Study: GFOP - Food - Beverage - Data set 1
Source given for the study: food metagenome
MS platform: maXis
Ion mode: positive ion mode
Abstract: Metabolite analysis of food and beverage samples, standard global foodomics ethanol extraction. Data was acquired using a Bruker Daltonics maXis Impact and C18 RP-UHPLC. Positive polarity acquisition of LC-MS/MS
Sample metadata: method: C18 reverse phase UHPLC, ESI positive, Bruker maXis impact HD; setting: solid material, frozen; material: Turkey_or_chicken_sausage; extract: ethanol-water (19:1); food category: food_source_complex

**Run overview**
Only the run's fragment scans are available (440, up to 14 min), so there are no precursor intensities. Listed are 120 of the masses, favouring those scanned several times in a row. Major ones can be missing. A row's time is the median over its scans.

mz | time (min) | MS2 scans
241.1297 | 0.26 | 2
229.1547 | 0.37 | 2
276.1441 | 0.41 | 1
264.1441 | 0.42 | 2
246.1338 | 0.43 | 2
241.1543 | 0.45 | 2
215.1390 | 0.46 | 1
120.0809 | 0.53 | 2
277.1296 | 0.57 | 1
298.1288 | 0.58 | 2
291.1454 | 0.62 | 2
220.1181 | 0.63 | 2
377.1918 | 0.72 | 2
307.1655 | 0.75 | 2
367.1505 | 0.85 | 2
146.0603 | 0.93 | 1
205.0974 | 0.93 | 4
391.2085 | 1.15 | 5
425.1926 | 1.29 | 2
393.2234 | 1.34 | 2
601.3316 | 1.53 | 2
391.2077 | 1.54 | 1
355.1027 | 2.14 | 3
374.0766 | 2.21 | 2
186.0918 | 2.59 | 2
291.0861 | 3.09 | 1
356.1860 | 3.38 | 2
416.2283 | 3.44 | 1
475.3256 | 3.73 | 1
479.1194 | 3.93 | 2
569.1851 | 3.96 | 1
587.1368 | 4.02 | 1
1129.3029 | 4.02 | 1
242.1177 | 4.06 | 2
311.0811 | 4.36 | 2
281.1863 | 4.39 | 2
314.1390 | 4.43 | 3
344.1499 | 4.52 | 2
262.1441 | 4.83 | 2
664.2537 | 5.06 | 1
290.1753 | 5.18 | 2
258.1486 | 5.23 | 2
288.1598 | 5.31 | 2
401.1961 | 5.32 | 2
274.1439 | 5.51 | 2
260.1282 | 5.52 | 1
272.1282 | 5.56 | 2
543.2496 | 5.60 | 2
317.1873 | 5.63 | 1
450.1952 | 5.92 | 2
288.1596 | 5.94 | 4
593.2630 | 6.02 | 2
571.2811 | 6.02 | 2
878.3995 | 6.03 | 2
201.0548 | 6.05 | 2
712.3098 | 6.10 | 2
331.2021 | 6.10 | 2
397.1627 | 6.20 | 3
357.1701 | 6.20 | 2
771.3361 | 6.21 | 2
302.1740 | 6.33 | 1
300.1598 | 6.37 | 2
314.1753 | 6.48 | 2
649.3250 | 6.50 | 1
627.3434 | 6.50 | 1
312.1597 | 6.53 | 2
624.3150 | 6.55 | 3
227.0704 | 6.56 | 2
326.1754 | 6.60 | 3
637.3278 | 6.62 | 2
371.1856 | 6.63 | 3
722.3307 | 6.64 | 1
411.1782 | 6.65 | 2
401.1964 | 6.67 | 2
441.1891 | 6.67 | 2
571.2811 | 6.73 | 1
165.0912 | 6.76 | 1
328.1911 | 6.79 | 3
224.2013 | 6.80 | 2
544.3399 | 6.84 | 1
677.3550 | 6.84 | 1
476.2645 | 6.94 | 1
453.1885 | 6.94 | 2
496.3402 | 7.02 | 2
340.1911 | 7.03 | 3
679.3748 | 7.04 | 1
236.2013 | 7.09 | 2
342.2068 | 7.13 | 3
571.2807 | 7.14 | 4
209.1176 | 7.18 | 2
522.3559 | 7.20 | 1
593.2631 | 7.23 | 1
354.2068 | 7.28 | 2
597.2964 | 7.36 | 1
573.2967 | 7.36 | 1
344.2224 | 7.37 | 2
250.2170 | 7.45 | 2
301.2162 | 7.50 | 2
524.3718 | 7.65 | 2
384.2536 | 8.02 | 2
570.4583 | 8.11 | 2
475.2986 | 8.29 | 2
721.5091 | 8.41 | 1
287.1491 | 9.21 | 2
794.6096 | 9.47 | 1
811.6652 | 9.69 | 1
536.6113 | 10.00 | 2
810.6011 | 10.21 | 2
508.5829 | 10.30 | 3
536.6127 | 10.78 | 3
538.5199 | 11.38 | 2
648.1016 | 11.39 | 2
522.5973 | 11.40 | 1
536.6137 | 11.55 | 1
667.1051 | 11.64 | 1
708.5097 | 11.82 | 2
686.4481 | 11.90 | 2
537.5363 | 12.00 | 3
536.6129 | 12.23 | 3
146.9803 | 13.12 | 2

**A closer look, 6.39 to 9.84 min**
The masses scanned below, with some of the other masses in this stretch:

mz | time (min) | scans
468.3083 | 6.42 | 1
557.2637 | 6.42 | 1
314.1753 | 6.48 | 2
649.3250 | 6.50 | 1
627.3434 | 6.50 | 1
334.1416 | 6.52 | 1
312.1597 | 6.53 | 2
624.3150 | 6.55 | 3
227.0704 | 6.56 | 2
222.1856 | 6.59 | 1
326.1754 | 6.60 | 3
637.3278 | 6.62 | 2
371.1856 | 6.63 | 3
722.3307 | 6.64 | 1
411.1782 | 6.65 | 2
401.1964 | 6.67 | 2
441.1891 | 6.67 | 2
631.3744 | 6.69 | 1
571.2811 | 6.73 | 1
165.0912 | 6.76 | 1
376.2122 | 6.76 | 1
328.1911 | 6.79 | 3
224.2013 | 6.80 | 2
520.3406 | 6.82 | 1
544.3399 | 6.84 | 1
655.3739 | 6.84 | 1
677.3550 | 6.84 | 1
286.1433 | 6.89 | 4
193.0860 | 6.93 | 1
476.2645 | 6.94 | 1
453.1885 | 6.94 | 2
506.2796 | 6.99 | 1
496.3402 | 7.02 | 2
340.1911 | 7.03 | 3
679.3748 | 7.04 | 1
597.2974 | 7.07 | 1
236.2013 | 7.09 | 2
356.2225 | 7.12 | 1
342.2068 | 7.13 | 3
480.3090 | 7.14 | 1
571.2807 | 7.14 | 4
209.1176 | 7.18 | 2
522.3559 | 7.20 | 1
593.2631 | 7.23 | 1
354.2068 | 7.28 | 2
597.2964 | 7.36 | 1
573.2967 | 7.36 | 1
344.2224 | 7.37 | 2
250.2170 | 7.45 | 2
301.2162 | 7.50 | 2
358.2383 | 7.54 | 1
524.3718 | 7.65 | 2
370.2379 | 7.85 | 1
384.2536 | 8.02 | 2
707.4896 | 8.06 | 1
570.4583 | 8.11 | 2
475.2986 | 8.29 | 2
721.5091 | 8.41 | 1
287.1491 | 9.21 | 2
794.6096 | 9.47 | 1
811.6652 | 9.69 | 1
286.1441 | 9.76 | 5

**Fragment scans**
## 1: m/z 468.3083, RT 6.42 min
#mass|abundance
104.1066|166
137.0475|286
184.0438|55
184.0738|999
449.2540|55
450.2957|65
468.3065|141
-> Fragments are those of a lysophosphatidylcholine. Mass fits LPC 14:0, C22H46NO7P, as [M+H]+. Branching and the place of the chain on the backbone are not determined.
Annotated peaks: 104.1066: C5H14NO+; 137.0475: C7H7NO2+•; 184.0738: C5H15NO4P+; 468.3065: C22H47NO7P+ precursor

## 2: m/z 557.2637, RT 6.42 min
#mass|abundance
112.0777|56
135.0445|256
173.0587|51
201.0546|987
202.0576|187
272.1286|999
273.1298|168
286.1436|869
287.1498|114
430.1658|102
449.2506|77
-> Ion C33H37N2O6+, likely [M+H]+ of C33H36N2O6; structure open. Estimated probability 0.93. Class: Benzodioxoles.
Annotated peaks: 135.0445: C8H7O2+; 201.0546: C12H9O3+; 272.1286: C16H18NO3+; 286.1436: C17H20NO3+; 430.1658: C26H24NO5+
Structure candidates for C33H36N2O6 [M+H]+, most likely first: O=C(C=CC1C(c2ccc3c(c2)OCO3)C(C=CC(=O)N2CCCC2)C1c1ccc2c(c1)OCO2)N1CCCCC1 (in silico): 0.14; Dipiperamide C, O=C(C1C(C=Cc2ccc3c(c2)OCO3)C(C=Cc2ccc3c(c2)OCO3)C1C(=O)N1CCCC1)N1CCCCC1: 0.06; O=C(C1C=CC(c2ccc3c(c2)OCO3)C(C(=O)N2CCCC2)C1C=Cc1ccc2c(c1)OCO2)N1CCCCC1 (in silico): 0.03; other: 0.77

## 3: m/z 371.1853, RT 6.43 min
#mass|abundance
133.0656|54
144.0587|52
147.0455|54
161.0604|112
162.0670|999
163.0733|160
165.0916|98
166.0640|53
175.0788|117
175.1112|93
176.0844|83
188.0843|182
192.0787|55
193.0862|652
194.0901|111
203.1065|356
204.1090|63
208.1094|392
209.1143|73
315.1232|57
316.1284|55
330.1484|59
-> Composition C22H27O5+; not identified further. This scan alone may not settle the call. Estimated probability 0.96.
Annotated peaks: 133.0656: C9H9O+; 161.0604: C10H9O2+; 162.0670: C10H10O2+•; 165.0916: C10H13O2+; 175.1112: C12H15O+; 188.0843: C12H12O2+•; 193.0862: C11H13O3+; 203.1065: C13H15O2+; 208.1094: C12H16O3+•; 315.1232: C18H19O5+ (C4H8 lost)
Structure candidates for C22H28O6 [M+H-H2O]+, most likely first: C=CCc1ccc(OC(C)C(O)c2cc(OC)c(OC)c(OC)c2)c(OC)c1: 0.09; C=CCc1cc(OC)c(OC(C)C(O)c2ccc(OC)c(OC)c2)c(OC)c1: 0.06; other: 0.85

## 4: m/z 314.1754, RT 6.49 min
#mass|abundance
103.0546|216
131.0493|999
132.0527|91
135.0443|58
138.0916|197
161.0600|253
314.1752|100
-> Composition C19H24NO3+; not identified further. Estimated probability 1.00. Class: Benzodioxoles.
Annotated peaks: 103.0546: C8H7+; 131.0493: C9H7O+; 135.0443: C8H7O2+; 138.0916: C8H12NO+; 161.0600: C10H9O2+; 314.1752: C19H24NO3+ precursor

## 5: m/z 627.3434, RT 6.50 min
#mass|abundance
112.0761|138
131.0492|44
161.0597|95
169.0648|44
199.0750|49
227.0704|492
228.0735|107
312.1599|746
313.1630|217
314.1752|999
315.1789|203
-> Composition C38H47N2O6+; not identified further. Estimated probability 0.94. Class: Benzodioxoles.
Annotated peaks: 112.0761: C6H10NO+; 131.0492: C9H7O+; 161.0597: C10H9O2+; 169.0648: C12H9O+; 199.0750: C13H11O2+; 227.0704: C14H11O3+; 312.1599: C19H22NO3+; 314.1752: C19H24NO3+

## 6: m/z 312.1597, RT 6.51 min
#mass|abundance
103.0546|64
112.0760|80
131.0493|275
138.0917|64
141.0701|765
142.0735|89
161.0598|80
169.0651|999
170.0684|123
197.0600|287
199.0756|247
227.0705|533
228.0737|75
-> Composition C19H22NO3+; not identified further. Estimated probability 1.00. Class: Benzodioxoles.
Annotated peaks: 103.0546: C8H7+; 112.0760: C6H10NO+; 131.0493: C9H7O+; 138.0917: C8H12NO+; 141.0701: C11H9+; 161.0598: C10H9O2+; 169.0651: C12H9O+; 197.0600: C13H9O2+; 199.0756: C13H11O2+; 227.0705: C14H11O3+ (C5H11N lost)

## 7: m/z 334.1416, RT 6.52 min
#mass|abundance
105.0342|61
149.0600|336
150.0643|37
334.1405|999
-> [M+Na]+ of C19H21NO3; best candidate, uncertain: Piperettine, O=C(C=CC=CC=Cc1ccc2c(c1)OCO2)N1CCCCC1. Estimated probability 0.62. Class: Benzodioxoles. Another ion of the same compound would help confirm this.
Annotated peaks: 105.0342: C7H5O+; 149.0600: C9H9O2+; 334.1405: C19H21NNaO3+ precursor

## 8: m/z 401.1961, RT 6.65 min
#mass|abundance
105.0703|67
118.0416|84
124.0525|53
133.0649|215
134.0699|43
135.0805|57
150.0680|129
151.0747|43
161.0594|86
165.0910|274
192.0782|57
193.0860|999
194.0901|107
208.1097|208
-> Level 2: 2-(4-Allyl-2,6-dimethoxyphenoxy)-1-(3,4,5-trimethoxyphenyl)-1-propanol | C23H30O7 | [M+H-H2O]+ | C=CCc1cc(OC)c(OC(C)C(O)c2cc(OC)c(OC)c(OC)c2)c(OC)c1. (Lignans, neolignans and related compounds).
Annotated peaks: 105.0703: C8H9+; 133.0649: C9H9O+; 135.0805: C9H11O+; 150.0680: C9H10O2+•; 151.0747: C9H11O2+; 161.0594: C10H9O2+; 165.0910: C10H13O2+; 193.0860: C11H13O3+ (piece *Oc1c(OC)cc(CC=C)cc1OC); 208.1097: C12H16O3+•

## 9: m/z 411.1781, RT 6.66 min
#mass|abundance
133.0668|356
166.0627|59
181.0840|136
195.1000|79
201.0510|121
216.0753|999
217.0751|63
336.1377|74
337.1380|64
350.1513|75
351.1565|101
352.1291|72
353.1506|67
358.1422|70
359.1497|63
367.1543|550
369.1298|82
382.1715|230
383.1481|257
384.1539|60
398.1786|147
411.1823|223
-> Ion C22H28NaO6+, likely [M+Na]+ of C22H28O6; structure open. Estimated probability 0.89.
Annotated peaks: 181.0840: C8H14NaO3+; 195.1000: C9H16NaO3+; 216.0753: C11H13NaO3+•; 351.1565: C20H24NaO4+ (C2H4O2 lost); 359.1497: C20H23O6+ (C2H5Na lost); 383.1481: C20H24NaO6+ (C2H4 lost); 411.1823: C22H28NaO6+ precursor
Structure candidates for C22H28O6 [M+Na]+, most likely first: C=CCc1cc(OC)c(OC(C)C(O)c2ccc(OC)c(OC)c2)c(OC)c1: 0.20; C=CCc1cc(OC)c(OC(C)C(OC)c2ccc(O)c(OC)c2)c(OC)c1: 0.07; other: 0.73

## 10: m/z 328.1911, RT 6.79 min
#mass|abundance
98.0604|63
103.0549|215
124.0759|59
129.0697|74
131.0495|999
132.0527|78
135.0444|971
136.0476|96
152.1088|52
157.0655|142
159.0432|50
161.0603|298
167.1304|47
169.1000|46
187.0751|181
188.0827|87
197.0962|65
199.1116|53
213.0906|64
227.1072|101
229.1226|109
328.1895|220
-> Composition C20H26NO3+; not identified further. Estimated probability 0.98. Class: Benzodioxoles. This scan alone may not settle the call.
Annotated peaks: 98.0604: C5H8NO+; 103.0549: C8H7+; 124.0759: C7H10NO+; 129.0697: C10H9+; 131.0495: C9H7O+; 135.0444: C8H7O2+; 157.0655: C11H9O+; 161.0603: C10H9O2+; 187.0751: C12H11O2+; 197.0962: C14H13O+; 199.1116: C14H15O+; 213.0906: C14H13O2+; 227.1072: C15H15O2+; 229.1226: C15H17O2+ (C5H9NO lost); 328.1895: C20H26NO3+ precursor

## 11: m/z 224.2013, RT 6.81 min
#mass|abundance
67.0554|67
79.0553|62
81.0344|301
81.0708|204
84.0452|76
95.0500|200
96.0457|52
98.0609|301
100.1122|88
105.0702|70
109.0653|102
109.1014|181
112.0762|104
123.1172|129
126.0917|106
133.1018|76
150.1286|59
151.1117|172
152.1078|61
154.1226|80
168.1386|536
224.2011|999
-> Probably FA 10:2 amide of isobutylamine, C14H25NO, as [M+H]+. Estimated probability 0.77.
Annotated peaks: 79.0553: C6H7+; 81.0344: C5H5O+; 81.0708: C6H9+; 84.0452: C4H6NO+; 95.0500: C6H7O+; 98.0609: C5H8NO+; 100.1122: C6H14N+; 105.0702: C8H9+; 109.0653: C7H9O+; 109.1014: C8H13+; 112.0762: C6H10NO+; 123.1172: C9H15+; 126.0917: C7H12NO+ (C7H14 lost); 150.1286: C10H16N+ (C4H10O lost); 151.1117: C10H15O+ (C4H11N lost); 152.1078: C9H14NO+ (C5H12 lost); 154.1226: C9H16NO+ (C5H10 lost); 168.1386: C10H18NO+ (C4H8 lost); 224.2011: C14H26NO+ precursor

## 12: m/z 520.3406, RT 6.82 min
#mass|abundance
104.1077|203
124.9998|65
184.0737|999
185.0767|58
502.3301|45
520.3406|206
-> LPC 18:2, C26H50NO7P, [M+H]+; lysophosphatidylcholine by its class-specific fragments. Double-bond position and branching are not determined.
Annotated peaks: 104.1077: C5H14NO+; 124.9998: C2H6O4P+; 184.0737: C5H15NO4P+; 502.3301: C26H49NO6P+ (H2O lost); 520.3406: C26H51NO7P+ precursor

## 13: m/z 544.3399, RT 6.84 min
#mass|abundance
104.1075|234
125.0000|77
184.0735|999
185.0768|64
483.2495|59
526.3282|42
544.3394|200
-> LPC 20:4, C28H50NO7P, [M+H]+; lysophosphatidylcholine by its class-specific fragments.
Annotated peaks: 104.1075: C5H14NO+; 125.0000: C2H6O4P+; 184.0735: C5H15NO4P+; 526.3282: C28H49NO6P+ (H2O lost); 544.3394: C28H51NO7P+ precursor

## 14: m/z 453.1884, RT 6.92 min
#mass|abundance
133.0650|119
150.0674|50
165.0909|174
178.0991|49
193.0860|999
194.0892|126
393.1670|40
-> Neutral formula C24H30O7 ([M+Na]+); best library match 2-(4-Allyl-2,6-dimethoxyphenoxy)-1-(3,4-dimethoxyphenyl)propyl acetate, SMILES C=CCc1cc(OC)c(OC(C)C(OC(C)=O)c2ccc(OC)c(OC)c2)c(OC)c1. A positional isomer or stereoisomer could give the same spectrum. Compound class: Benzenoids / Benzene and substituted derivatives.
Annotated peaks: 133.0650: C9H9O+; 165.0909: C10H13O2+; 193.0860: C11H13O3+ (piece *Oc1c(OC)cc(CC=C)cc1OC); 393.1670: C22H26NaO5+ (C2H4O2 lost)

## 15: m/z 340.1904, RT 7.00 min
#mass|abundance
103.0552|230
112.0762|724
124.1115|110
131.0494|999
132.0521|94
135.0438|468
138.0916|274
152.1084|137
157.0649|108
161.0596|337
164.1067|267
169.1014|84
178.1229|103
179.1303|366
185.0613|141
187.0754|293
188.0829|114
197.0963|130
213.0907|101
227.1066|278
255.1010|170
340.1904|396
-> Composition C21H26NO3+; not identified further. Estimated probability 1.00. Class: Benzodioxoles.
Annotated peaks: 103.0552: C8H7+; 112.0762: C6H10NO+; 124.1115: C8H14N+; 131.0494: C9H7O+; 135.0438: C8H7O2+; 138.0916: C8H12NO+; 157.0649: C11H9O+; 161.0596: C10H9O2+; 164.1067: C10H14NO+; 169.1014: C13H13+; 178.1229: C11H16NO+; 179.1303: C11H17NO+•; 187.0754: C12H11O2+; 188.0829: C12H12O2+•; 197.0963: C14H13O+; 213.0907: C14H13O2+; 227.1066: C15H15O2+; 340.1904: C21H26NO3+ precursor

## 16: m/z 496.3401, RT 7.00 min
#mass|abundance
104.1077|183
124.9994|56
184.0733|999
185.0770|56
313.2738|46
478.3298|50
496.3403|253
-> lysophosphatidylcholine; LPC 16:0; C24H50NO7P; [M+H]+.
Annotated peaks: 104.1077: C5H14NO+; 124.9994: C2H6O4P+; 184.0733: C5H15NO4P+; 313.2738: C19H37O3+; 478.3298: C24H49NO6P+ (H2O lost); 496.3403: C24H51NO7P+ precursor

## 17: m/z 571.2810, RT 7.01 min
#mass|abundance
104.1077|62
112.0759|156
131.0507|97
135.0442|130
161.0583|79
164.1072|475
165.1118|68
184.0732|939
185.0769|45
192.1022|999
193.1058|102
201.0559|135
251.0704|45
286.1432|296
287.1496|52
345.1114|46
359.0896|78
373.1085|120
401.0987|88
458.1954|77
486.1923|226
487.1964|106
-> Small ions: 164.1072 C10H14NO+, 112.0759 C6H10NO+, 104.1077 C5H14NO+.

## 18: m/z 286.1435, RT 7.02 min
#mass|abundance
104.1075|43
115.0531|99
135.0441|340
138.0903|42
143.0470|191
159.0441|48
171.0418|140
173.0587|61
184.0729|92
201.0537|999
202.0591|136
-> Composition C17H20NO3+; not identified further. May be an in-source fragment.

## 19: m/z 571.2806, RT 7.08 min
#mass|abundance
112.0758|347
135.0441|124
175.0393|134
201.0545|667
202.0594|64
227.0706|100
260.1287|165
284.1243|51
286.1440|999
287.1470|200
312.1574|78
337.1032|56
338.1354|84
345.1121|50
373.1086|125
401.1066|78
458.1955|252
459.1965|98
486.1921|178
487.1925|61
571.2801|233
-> Composition C34H39N2O6+; not identified further. Estimated probability 0.99. Class: Benzodioxoles.
Annotated peaks: 112.0758: C6H10NO+; 135.0441: C8H7O2+; 175.0393: C10H7O3+; 201.0545: C12H9O3+; 227.0706: C14H11O3+; 260.1287: C15H18NO3+; 286.1440: C17H20NO3+; 345.1121: C22H17O4+; 373.1086: C23H17O5+; 458.1955: C28H28NO5+; 486.1921: C29H28NO6+ (C5H11N lost); 571.2801: C34H39N2O6+ precursor

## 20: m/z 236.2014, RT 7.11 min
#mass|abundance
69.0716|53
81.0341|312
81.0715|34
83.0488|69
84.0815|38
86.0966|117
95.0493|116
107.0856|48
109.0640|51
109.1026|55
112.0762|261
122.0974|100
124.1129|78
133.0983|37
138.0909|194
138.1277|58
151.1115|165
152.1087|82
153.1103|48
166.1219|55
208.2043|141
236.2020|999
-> Probably FA 10:2 amide of piperidine, C15H25NO, as [M+H]+. Estimated probability 0.75.
Annotated peaks: 81.0341: C5H5O+; 83.0488: C5H7O+; 84.0815: C5H10N+; 86.0966: C5H12N+; 95.0493: C6H7O+; 107.0856: C8H11+; 109.0640: C7H9O+; 112.0762: C6H10NO+; 122.0974: C8H12N+; 124.1129: C8H14N+; 138.0909: C8H12NO+ (C7H14 lost); 138.1277: C9H16N+ (C6H10O lost); 151.1115: C10H15O+ (C5H11N lost); 236.2020: C15H26NO+ precursor

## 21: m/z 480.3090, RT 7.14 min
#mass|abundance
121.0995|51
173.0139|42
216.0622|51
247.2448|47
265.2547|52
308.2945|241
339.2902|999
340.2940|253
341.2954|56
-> Lipid: LPE 18:1 (C23H46NO7P, [M+H]+). Double-bond position and branching are not determined.
Annotated peaks: 308.2945: C20H38NO+; 339.2902: C21H39O3+

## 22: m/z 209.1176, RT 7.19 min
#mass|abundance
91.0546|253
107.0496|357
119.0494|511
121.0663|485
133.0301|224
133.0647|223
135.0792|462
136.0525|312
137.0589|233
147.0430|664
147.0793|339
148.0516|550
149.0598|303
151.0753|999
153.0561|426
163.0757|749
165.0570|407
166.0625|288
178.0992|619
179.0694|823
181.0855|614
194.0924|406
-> Ion C12H17O3+, likely [M+H]+ of C12H16O3; structure open. Estimated probability 0.73.
Annotated peaks: 91.0546: C7H7+; 107.0496: C7H7O+; 119.0494: C8H7O+ (C4H10O2 lost); 133.0647: C9H9O+ (C3H8O2 lost); 136.0525: C8H8O2+•; 148.0516: C9H8O2+•; 149.0598: C9H9O2+ (C3H8O lost); 151.0753: C9H11O2+ (C3H6O lost); 163.0757: C10H11O2+ (C2H6O lost); 166.0625: C9H10O3+•; 178.0992: C11H14O2+•; 181.0855: C10H13O3+ (C2H4 lost)
Structure candidates for C12H16O3 [M+H]+, most likely first: Isoelemicin, CC=Cc1cc(OC)c(OC)c(OC)c1: 0.37; alpha-Asarone, CC=Cc1cc(OC)c(OC)cc1OC: 0.17; other: 0.46

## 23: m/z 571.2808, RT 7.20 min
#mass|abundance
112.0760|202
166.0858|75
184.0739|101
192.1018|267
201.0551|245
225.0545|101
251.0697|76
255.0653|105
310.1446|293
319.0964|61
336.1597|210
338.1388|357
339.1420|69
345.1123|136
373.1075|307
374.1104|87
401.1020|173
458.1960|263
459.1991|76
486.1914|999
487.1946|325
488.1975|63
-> [M+H]+ of C34H38N2O6; a weak lead is O=C(C1C=CC(c2ccc3c(c2)OCO3)C(C=Cc2ccc3c(c2)OCO3)C1C(=O)N1CCCCC1)N1CCCCC1 or something close to it. Estimated probability 0.51. Class: Benzodioxoles.
Annotated peaks: 112.0760: C6H10NO+; 166.0858: C9H12NO2+; 192.1018: C11H14NO2+; 201.0551: C12H9O3+; 225.0545: C14H9O3+; 255.0653: C15H11O4+; 310.1446: C19H20NO3+; 319.0964: C20H15O4+; 336.1597: C21H22NO3+; 338.1388: C20H20NO4+; 345.1123: C22H17O4+; 373.1075: C23H17O5+; 401.1020: C24H17O6+; 458.1960: C28H28NO5+; 486.1914: C29H28NO6+ (C5H11N lost)
Structure candidates for C34H38N2O6 [M+H]+, most likely first: O=C(C1C=CC(c2ccc3c(c2)OCO3)C(C=Cc2ccc3c(c2)OCO3)C1C(=O)N1CCCCC1)N1CCCCC1: 0.29; O=C(C1C=CC(c2ccc3c(c2)OCO3)C(C(=O)N2CCCCC2)C1C=Cc1ccc2c(c1)OCO2)N1CCCCC1: 0.13; Pipercyclobutanamide A(rel), O=C(C=CC1C(C=Cc2ccc3c(c2)OCO3)C(C(=O)N2CCCCC2)C1c1ccc2c(c1)OCO2)N1CCCCC1: 0.05; O=C(C=CC1C(c2ccc3c(c2)OCO3)C=CC(C(=O)N2CCCCC2)C1c1ccc2c(c1)OCO2)N1CCCCC1: 0.05; O=C(C1C(C=Cc2ccc3c(c2)OCO3)C(C=Cc2ccc3c(c2)OCO3)C1C(=O)N1CCCCC1)N1CCCCC1: 0.03; other: 0.45

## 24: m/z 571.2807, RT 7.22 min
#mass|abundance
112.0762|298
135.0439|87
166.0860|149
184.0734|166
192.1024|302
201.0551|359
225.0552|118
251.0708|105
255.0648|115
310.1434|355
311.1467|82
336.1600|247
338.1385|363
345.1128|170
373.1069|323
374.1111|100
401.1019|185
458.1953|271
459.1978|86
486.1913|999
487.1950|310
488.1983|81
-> [M+H]+ of C34H38N2O6; a weak lead is O=C(C1C=CC(c2ccc3c(c2)OCO3)C(C=Cc2ccc3c(c2)OCO3)C1C(=O)N1CCCCC1)N1CCCCC1 or something close to it. Estimated probability 0.51. Class: Benzodioxoles.
Annotated peaks: 112.0762: C6H10NO+; 135.0439: C8H7O2+; 166.0860: C9H12NO2+; 192.1024: C11H14NO2+; 201.0551: C12H9O3+; 225.0552: C14H9O3+; 251.0708: C16H11O3+; 255.0648: C15H11O4+; 310.1434: C19H20NO3+; 336.1600: C21H22NO3+; 338.1385: C20H20NO4+; 345.1128: C22H17O4+; 373.1069: C23H17O5+; 401.1019: C24H17O6+; 458.1953: C28H28NO5+; 486.1913: C29H28NO6+ (C5H11N lost)
Structure candidates for C34H38N2O6 [M+H]+, most likely first: O=C(C1C=CC(c2ccc3c(c2)OCO3)C(C=Cc2ccc3c(c2)OCO3)C1C(=O)N1CCCCC1)N1CCCCC1: 0.29; O=C(C1C=CC(c2ccc3c(c2)OCO3)C(C(=O)N2CCCCC2)C1C=Cc1ccc2c(c1)OCO2)N1CCCCC1: 0.13; Pipercyclobutanamide A(rel), O=C(C=CC1C(C=Cc2ccc3c(c2)OCO3)C(C(=O)N2CCCCC2)C1c1ccc2c(c1)OCO2)N1CCCCC1: 0.05; O=C(C=CC1C(c2ccc3c(c2)OCO3)C=CC(C(=O)N2CCCCC2)C1c1ccc2c(c1)OCO2)N1CCCCC1: 0.05; O=C(C1C(C=Cc2ccc3c(c2)OCO3)C(C=Cc2ccc3c(c2)OCO3)C1C(=O)N1CCCCC1)N1CCCCC1: 0.03; other: 0.45

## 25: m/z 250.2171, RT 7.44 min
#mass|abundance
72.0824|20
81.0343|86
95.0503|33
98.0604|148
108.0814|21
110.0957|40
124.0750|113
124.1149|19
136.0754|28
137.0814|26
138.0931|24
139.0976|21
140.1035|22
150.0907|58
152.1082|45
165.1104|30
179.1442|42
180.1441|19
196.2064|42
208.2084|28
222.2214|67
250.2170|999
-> Tentatively the lipid FA 12:2 amide of pyrrolidine (C16H27NO, [M+H]+). This scan alone may not settle the call. Estimated probability 0.65.
Annotated peaks: 81.0343: C5H5O+; 98.0604: C5H8NO+; 108.0814: C7H10N+; 110.0957: C7H12N+; 124.0750: C7H10NO+; 136.0754: C8H10NO+; 150.0907: C9H12NO+; 152.1082: C9H14NO+ (C7H14 lost); 179.1442: C12H19O+ (C4H9N lost); 196.2064: C13H26N+ (C3H2O lost); 222.2214: C15H28N+ (CO lost); 250.2170: C16H28NO+ precursor

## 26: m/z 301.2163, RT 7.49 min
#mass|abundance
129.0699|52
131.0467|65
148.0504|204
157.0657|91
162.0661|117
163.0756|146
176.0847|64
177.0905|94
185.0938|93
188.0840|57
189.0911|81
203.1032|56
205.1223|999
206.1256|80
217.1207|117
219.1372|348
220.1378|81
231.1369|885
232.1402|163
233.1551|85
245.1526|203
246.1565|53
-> Composition C20H29O2+; not identified further. This scan alone may not settle the call.

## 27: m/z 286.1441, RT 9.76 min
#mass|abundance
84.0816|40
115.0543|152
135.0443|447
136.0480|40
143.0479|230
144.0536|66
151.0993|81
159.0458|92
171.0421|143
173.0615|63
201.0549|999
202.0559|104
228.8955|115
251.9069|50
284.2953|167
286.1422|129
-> Composition C17H20NO3+; not identified further. Estimated probability 0.92. Class: Benzodioxoles. This scan alone may not settle the call.
Annotated peaks: 84.0816: C5H10N+; 115.0543: C9H7+; 135.0443: C8H7O2+; 201.0549: C12H9O3+ (C5H11N lost); 286.1422: C17H20NO3+ precursor

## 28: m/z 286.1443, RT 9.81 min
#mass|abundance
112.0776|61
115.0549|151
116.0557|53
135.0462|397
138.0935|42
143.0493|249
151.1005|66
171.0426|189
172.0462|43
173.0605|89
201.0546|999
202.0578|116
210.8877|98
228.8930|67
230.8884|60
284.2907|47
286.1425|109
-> Composition C17H20NO3+; not identified further. Estimated probability 0.92. Class: Benzodioxoles. This scan alone may not settle the call.
Annotated peaks: 115.0549: C9H7+; 143.0493: C10H7O+; 173.0605: C11H9O2+; 201.0546: C12H9O3+ (C5H11N lost); 286.1425: C17H20NO3+ precursor

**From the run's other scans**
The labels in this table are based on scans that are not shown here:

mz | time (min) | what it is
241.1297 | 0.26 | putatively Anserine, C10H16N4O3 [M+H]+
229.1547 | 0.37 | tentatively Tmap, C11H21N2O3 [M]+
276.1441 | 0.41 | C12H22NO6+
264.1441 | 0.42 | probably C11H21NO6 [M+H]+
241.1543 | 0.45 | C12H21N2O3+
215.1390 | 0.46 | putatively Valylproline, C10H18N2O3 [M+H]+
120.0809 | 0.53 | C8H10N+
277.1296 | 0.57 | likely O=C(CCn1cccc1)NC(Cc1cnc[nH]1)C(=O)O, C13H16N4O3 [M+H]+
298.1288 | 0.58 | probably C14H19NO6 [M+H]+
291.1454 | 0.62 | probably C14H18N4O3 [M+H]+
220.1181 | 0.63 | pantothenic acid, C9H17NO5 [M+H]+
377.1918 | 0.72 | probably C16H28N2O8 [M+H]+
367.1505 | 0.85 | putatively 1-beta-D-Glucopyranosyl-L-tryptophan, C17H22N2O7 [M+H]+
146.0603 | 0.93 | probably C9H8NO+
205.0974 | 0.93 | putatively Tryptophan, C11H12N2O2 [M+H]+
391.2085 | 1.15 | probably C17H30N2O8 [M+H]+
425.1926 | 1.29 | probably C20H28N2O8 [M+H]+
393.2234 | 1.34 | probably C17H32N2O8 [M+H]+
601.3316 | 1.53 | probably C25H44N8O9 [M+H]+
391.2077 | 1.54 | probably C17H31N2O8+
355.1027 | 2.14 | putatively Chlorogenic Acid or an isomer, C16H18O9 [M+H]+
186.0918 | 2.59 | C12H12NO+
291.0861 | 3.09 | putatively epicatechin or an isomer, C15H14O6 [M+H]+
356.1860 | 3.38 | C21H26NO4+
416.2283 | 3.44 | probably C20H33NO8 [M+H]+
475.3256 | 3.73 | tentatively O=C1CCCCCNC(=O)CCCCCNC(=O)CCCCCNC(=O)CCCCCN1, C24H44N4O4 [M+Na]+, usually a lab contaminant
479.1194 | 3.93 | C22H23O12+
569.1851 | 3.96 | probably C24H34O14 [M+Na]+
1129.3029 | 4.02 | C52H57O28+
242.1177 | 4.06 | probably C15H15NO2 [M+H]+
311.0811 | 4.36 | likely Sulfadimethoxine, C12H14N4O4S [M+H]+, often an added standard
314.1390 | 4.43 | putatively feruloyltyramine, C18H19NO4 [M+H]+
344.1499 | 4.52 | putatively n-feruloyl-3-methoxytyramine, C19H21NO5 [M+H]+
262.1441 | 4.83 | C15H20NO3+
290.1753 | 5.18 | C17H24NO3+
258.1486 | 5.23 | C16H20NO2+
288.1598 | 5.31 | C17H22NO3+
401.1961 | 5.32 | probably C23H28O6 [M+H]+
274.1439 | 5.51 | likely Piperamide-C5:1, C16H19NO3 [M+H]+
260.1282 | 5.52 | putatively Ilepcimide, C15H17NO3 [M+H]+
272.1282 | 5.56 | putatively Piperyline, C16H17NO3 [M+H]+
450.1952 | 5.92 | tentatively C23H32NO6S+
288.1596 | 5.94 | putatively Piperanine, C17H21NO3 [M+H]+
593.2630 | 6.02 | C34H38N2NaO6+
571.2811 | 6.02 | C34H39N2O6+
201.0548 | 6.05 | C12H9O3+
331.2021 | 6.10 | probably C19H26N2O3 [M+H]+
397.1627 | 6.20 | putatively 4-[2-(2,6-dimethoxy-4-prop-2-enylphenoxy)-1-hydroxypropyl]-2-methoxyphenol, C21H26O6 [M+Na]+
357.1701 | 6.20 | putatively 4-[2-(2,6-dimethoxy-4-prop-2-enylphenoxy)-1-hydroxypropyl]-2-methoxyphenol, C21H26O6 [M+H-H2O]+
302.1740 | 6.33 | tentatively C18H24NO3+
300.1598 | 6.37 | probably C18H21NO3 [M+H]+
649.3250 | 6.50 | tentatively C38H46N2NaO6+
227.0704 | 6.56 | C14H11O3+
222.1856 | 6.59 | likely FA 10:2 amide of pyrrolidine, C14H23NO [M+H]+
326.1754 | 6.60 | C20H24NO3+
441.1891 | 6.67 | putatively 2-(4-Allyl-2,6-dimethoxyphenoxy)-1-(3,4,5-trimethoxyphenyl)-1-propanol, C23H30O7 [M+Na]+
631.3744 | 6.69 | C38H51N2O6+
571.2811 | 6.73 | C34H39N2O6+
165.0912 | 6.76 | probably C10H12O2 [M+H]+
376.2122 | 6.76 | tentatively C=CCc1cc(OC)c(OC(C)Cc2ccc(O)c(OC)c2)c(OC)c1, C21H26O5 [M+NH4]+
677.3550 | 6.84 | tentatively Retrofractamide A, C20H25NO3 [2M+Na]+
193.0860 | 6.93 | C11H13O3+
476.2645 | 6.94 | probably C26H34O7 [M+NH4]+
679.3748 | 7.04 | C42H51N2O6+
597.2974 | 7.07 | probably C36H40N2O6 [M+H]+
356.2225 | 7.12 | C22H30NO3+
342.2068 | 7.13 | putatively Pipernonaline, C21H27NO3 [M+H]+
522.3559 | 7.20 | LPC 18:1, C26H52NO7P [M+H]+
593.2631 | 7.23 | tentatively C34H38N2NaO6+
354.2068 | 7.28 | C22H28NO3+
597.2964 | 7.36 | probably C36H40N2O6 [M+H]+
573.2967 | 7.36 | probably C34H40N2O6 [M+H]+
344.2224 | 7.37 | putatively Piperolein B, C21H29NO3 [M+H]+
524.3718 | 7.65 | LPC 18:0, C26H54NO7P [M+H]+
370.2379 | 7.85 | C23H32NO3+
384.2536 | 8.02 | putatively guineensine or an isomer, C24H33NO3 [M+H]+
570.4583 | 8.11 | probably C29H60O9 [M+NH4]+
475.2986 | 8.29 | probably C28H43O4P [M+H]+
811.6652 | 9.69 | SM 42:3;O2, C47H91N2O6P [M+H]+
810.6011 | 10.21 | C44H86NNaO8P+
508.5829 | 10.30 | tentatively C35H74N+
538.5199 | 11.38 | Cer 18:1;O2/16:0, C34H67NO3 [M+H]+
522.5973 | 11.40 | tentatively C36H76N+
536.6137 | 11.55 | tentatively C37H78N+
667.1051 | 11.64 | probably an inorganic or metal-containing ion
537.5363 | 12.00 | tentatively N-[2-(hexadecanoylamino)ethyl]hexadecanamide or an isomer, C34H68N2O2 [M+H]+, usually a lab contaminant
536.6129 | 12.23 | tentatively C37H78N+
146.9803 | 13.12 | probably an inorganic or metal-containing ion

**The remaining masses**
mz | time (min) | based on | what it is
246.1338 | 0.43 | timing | probably [M+H-H2O]+ of the molecule that gives 264.1441 (C11H21NO6)
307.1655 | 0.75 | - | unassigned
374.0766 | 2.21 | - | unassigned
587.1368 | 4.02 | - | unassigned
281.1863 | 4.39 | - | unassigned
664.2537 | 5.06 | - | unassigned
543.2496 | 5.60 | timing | probably [2M+H]+ of the molecule that gives 272.1282 (putatively Piperyline)
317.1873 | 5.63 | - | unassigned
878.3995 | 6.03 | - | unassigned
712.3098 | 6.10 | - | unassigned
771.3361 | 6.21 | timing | probably [2M+Na]+ of the molecule that gives 397.1627 (C21H26O6)
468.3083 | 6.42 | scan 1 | LPC 14:0, C22H46NO7P [M+H]+
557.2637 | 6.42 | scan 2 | probably C33H36N2O6 [M+H]+
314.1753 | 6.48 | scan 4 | C19H24NO3+
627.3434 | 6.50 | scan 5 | C38H47N2O6+
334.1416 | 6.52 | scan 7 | tentatively Piperettine, C19H21NO3 [M+Na]+
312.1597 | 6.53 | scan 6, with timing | probably [M+H]+ of the molecule that gives 334.1416 (tentatively Piperettine)
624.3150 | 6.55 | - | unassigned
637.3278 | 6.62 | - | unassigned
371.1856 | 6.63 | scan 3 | probably C22H27O5+
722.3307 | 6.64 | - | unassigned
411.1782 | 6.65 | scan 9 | probably C22H28O6 [M+Na]+
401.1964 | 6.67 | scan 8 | putatively 2-(4-Allyl-2,6-dimethoxyphenoxy)-1-(3,4,5-trimethoxyphenyl)-1-propanol, C23H30O7 [M+H-H2O]+
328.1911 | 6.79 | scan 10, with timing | probably [M+H]+ of the molecule that gives 677.3550 (tentatively Retrofractamide A)
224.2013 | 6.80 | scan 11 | likely FA 10:2 amide of isobutylamine, C14H25NO [M+H]+
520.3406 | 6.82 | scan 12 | LPC 18:2, C26H50NO7P [M+H]+
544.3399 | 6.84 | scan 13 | LPC 20:4, C28H50NO7P [M+H]+
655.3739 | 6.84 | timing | probably [2M+H]+ of the molecule that gives 677.3550 (tentatively Retrofractamide A)
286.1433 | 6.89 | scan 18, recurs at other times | probably C17H20NO3+ (perhaps background, or a peak's tail)
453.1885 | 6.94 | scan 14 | putatively 2-(4-Allyl-2,6-dimethoxyphenoxy)-1-(3,4-dimethoxyphenyl)propyl acetate, C24H30O7 [M+Na]+
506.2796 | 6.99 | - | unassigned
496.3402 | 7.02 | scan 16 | LPC 16:0, C24H50NO7P [M+H]+
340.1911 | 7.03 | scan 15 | C21H26NO3+
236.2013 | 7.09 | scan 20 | likely FA 10:2 amide of piperidine, C15H25NO [M+H]+
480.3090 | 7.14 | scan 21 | LPE 18:1, C23H46NO7P [M+H]+
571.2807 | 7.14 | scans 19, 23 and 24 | tentatively O=C(C1C=CC(c2ccc3c(c2)OCO3)C(C=Cc2ccc3c(c2)OCO3)C1C(=O)N1CCCCC1)N1CCCCC1 or an isomer, C34H38N2O6 [M+H]+
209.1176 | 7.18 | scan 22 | probably C12H16O3 [M+H]+
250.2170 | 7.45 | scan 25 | tentatively FA 12:2 amide of pyrrolidine, C16H27NO [M+H]+
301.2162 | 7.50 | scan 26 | probably C20H29O2+
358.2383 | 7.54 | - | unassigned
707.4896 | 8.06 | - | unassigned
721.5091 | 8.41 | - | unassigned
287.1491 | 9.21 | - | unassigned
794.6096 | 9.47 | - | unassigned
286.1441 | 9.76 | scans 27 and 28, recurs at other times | probably C17H20NO3+ (perhaps background, or a peak's tail)
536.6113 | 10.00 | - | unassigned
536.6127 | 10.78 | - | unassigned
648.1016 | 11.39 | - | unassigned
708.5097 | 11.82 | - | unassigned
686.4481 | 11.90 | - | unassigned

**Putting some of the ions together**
- At 0.42 min, 2 masses probably come from one molecule, C11H21NO6: 264.1441 [M+H]+ and 246.1338 [M+H-H2O]+.
- At 5.56 min, 2 masses probably come from one molecule, putatively Piperyline (C16H17NO3): 272.1282 [M+H]+ and 543.2496 [2M+H]+.
- At 6.20 min, 2 masses probably come from one molecule, putatively 4-[2-(2,6-dimethoxy-4-prop-2-enylphenoxy)-1-hydroxypropyl]-2-methoxyphenol (C21H26O6): 397.1627 [M+Na]+ and 771.3361 [2M+Na]+.
- At 6.52 min, 2 masses probably come from one molecule, tentatively Piperettine (C19H21NO3): 334.1416 [M+Na]+ and 312.1597 [M+H]+.
- At 6.84 min, 3 masses probably come from one molecule, tentatively Retrofractamide A (C20H25NO3): 677.3550 [2M+Na]+, 328.1911 [M+H]+ and 655.3739 [2M+H]+.